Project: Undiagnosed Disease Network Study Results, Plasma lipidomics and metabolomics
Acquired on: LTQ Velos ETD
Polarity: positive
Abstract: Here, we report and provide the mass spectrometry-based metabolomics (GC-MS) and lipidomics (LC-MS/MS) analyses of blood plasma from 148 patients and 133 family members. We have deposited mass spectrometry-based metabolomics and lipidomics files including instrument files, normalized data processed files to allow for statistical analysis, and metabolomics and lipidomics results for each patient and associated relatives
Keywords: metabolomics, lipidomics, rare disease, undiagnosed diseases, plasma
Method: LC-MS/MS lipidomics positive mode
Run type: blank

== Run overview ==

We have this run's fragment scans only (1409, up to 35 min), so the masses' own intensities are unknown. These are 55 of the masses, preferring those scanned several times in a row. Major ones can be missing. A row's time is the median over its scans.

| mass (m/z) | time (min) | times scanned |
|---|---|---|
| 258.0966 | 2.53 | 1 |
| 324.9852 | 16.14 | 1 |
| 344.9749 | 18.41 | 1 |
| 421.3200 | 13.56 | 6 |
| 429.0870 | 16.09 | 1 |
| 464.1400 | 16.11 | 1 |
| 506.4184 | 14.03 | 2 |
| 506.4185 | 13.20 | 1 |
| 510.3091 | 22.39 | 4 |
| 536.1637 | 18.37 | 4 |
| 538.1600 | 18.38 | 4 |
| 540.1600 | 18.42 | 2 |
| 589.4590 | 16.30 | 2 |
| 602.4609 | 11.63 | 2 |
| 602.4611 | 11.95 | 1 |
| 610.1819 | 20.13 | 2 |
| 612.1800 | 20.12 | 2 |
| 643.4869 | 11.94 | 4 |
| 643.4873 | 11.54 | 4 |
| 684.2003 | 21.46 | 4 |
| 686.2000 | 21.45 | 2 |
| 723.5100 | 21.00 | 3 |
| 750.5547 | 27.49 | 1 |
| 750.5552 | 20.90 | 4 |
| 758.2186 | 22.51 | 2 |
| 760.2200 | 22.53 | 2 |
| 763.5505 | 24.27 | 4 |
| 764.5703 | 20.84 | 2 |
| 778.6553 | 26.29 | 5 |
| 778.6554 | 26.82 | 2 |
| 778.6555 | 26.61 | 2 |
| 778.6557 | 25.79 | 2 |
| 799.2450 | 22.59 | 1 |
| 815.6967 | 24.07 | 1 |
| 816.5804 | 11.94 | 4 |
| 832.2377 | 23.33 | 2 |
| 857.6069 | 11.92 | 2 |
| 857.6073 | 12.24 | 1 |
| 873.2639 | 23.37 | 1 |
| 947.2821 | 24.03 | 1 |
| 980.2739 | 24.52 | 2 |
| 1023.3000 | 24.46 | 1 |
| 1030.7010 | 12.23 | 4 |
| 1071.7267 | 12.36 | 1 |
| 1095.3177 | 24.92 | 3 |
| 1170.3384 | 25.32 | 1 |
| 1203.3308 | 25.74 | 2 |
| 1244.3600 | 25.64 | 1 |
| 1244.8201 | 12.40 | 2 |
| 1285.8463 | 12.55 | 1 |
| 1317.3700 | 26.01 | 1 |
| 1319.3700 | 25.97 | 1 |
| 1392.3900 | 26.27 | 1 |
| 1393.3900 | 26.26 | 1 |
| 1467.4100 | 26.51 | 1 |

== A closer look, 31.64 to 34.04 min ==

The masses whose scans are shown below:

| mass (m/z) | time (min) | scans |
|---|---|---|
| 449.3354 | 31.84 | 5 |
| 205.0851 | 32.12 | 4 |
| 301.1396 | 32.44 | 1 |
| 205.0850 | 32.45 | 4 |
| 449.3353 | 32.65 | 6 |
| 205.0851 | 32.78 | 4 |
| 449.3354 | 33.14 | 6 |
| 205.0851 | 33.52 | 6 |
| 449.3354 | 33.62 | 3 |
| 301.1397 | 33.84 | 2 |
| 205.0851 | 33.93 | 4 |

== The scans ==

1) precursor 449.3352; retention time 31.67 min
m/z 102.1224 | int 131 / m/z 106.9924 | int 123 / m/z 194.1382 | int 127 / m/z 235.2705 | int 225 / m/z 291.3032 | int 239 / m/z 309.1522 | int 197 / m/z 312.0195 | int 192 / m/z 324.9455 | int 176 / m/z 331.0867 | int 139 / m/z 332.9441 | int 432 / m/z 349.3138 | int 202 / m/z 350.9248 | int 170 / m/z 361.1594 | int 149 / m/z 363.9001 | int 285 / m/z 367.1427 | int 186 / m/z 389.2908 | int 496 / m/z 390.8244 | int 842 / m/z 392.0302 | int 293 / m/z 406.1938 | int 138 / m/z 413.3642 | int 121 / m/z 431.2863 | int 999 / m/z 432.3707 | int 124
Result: Ion formula probably C26H45N2O4+. This scan alone may not settle the call. Some main peaks are unassigned, so the spectrum may be mixed.

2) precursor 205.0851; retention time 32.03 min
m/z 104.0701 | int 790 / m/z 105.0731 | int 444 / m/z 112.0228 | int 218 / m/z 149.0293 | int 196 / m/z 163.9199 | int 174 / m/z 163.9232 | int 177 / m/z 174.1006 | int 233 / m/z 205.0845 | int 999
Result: Ion formula C12H13O3+; adduct and structure open. This scan alone may not settle the call.

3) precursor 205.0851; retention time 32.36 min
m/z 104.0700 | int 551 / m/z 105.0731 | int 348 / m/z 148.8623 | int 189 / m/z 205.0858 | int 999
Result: Ion formula C12H13O3+; adduct and structure open. This scan alone may not settle the call.

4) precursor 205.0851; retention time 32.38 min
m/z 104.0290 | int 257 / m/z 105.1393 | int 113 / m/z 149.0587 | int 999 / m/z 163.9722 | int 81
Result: Ion formula C12H13O3+; adduct and structure open. This scan alone may not settle the call. Confidence 0.91.
Peak assignments:
  149.0587 C9H9O2+ (C3H4O lost)
Structure candidates for C12H14O4 [M+H-H2O]+, most likely first:
  Monobutyl phthalate, CCCCOC(=O)c1ccccc1C(=O)O, p=0.10
  none of these, p=0.90

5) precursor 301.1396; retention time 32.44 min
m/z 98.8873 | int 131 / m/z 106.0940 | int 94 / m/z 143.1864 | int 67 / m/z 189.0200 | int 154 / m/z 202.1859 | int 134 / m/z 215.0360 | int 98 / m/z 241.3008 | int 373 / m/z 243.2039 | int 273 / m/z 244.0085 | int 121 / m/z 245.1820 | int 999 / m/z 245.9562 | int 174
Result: Ion formula probably C16H22NaO4+. This scan alone may not settle the call.

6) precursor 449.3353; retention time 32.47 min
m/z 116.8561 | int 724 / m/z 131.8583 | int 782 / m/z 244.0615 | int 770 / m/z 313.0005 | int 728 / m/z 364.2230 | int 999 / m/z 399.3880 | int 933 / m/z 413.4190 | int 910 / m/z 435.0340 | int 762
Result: Ion formula probably C26H45N2O4+. This scan alone may not settle the call.

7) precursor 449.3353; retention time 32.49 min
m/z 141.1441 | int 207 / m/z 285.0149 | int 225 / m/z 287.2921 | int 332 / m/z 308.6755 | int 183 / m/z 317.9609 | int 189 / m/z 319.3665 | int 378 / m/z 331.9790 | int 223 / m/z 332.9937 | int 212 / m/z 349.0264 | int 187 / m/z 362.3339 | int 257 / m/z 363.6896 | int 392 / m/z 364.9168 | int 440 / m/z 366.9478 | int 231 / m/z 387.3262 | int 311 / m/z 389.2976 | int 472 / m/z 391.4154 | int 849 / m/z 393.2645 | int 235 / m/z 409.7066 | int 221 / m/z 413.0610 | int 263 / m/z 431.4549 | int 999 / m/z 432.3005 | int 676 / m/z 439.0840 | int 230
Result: Ion formula probably C26H45N2O4+. This scan alone may not settle the call.

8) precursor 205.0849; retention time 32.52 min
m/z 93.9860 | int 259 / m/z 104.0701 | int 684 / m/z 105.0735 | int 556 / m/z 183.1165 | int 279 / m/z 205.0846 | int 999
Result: Ion formula probably C12H13O3+. This scan alone may not settle the call.

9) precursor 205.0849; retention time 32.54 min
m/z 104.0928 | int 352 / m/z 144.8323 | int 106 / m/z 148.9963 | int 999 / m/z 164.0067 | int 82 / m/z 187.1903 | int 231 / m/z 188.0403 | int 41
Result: Ion formula probably C12H13O3+. This scan alone may not settle the call. Some main peaks are unassigned, so the spectrum may be mixed.

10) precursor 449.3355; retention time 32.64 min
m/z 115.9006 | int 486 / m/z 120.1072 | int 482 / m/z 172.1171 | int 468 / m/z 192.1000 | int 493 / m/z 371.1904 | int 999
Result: Ion formula probably C26H45N2O4+. This scan alone may not settle the call.

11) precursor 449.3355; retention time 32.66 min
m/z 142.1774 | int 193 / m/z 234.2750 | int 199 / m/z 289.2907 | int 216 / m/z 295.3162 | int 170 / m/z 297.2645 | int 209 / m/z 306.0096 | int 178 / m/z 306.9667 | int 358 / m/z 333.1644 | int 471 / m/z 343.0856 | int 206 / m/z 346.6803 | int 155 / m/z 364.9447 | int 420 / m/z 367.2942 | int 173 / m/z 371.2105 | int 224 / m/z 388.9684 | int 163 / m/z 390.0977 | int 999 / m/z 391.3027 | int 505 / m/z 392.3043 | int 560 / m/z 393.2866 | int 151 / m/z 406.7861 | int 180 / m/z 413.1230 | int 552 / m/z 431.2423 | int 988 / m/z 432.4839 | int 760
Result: Ion formula probably C26H45N2O4+. This scan alone may not settle the call. Some main peaks are unassigned, so the spectrum may be mixed.

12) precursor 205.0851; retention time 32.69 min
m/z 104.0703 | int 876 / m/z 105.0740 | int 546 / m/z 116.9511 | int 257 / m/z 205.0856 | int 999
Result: Ion formula probably C12H13O3+. This scan alone may not settle the call.

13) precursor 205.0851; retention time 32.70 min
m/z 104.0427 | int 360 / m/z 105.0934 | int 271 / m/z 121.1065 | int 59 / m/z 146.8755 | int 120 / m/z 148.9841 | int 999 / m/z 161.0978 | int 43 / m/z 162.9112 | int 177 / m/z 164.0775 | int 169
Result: Ion formula probably C12H13O3+. This scan alone may not settle the call. Some main peaks are unassigned, so the spectrum may be mixed.

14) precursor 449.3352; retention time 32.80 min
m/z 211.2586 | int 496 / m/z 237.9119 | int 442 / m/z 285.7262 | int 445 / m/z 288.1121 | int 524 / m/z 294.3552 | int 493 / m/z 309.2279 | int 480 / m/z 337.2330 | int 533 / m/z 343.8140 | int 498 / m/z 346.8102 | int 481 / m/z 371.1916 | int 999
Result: Ion formula probably C26H45N2O4+. This scan alone may not settle the call.

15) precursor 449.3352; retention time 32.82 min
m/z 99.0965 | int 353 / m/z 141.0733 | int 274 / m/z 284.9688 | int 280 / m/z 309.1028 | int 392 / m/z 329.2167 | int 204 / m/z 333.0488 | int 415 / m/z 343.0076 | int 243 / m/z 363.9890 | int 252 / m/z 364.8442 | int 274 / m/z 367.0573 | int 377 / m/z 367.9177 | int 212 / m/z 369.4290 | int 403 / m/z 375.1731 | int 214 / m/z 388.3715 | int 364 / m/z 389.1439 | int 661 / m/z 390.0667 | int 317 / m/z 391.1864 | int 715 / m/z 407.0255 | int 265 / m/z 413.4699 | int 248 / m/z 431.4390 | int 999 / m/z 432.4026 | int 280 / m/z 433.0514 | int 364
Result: Ion formula probably C26H45N2O4+. This scan alone may not settle the call. Some main peaks are unassigned, so the spectrum may be mixed.

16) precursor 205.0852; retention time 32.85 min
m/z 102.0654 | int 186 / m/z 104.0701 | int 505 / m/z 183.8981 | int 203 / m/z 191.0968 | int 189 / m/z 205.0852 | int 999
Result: Ion formula probably C12H13O3+. This scan alone may not settle the call.

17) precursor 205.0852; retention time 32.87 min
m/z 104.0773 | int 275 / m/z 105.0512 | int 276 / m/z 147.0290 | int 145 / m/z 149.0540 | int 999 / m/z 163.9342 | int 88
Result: Ion formula probably C12H13O3+. This scan alone may not settle the call. Some main peaks are unassigned, so the spectrum may be mixed.

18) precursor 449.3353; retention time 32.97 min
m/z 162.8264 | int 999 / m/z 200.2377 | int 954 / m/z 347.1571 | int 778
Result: Ion formula probably C26H45N2O4+. This scan alone may not settle the call.

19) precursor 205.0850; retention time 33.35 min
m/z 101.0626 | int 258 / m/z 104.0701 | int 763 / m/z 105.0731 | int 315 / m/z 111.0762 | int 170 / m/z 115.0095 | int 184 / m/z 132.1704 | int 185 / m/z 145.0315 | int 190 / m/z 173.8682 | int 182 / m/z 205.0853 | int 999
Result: Ion formula probably C12H13O3+. This scan alone may not settle the call.

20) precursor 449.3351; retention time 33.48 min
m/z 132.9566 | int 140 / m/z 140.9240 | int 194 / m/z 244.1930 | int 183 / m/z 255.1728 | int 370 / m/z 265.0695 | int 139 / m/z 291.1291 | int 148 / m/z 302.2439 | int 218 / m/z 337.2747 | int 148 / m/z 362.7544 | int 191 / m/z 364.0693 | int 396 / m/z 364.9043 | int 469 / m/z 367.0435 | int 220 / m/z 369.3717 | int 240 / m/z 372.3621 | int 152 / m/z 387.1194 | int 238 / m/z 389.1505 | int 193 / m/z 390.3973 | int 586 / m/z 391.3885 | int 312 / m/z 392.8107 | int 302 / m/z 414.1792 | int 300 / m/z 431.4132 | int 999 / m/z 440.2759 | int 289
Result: Ion formula probably C26H45N2O4+. This scan alone may not settle the call. Some main peaks are unassigned, so the spectrum may be mixed.

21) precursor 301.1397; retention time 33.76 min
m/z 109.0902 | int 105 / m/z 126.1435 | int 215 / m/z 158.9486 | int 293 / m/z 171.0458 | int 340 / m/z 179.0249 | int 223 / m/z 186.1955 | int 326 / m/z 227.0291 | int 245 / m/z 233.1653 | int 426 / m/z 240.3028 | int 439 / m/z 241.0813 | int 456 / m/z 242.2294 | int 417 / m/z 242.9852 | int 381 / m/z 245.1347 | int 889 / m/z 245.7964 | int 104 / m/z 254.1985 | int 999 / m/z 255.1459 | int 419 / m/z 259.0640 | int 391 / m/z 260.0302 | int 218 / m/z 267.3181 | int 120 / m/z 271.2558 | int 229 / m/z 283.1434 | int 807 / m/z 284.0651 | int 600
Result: Ion formula probably C16H22NaO4+. This scan alone may not settle the call.

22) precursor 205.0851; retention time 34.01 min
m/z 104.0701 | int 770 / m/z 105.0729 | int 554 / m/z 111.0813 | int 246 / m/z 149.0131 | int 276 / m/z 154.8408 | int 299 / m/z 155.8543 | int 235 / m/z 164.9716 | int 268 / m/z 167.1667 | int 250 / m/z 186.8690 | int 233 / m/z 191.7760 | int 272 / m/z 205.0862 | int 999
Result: Ion formula probably C12H13O3+. This scan alone may not settle the call.

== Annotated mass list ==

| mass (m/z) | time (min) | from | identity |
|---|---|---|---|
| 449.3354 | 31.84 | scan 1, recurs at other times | tentatively C26H45N2O4+ (the spectrum may be mixed) (perhaps background, or a peak's tail) |
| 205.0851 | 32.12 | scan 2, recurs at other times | probably C12H13O3+ (perhaps background, or a peak's tail) |
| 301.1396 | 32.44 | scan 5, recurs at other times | tentatively C16H22NaO4+ (perhaps background, or a peak's tail) |
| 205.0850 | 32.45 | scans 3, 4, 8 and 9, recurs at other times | probably C12H13O3+ (perhaps background, or a peak's tail) |
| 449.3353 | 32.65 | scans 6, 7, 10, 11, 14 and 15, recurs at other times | tentatively C26H45N2O4+ (perhaps background, or a peak's tail) |
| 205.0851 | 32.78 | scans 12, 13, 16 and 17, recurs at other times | tentatively C12H13O3+ (perhaps background, or a peak's tail) |
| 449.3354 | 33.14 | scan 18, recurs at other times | tentatively C26H45N2O4+ (perhaps background, or a peak's tail) |
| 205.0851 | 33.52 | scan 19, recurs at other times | tentatively C12H13O3+ (perhaps background, or a peak's tail) |
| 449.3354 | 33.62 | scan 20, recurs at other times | tentatively C26H45N2O4+ (the spectrum may be mixed) (perhaps background, or a peak's tail) |
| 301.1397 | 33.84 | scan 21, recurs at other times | tentatively C16H22NaO4+ (perhaps background, or a peak's tail) |
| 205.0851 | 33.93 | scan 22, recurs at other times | tentatively C12H13O3+ (perhaps background, or a peak's tail) |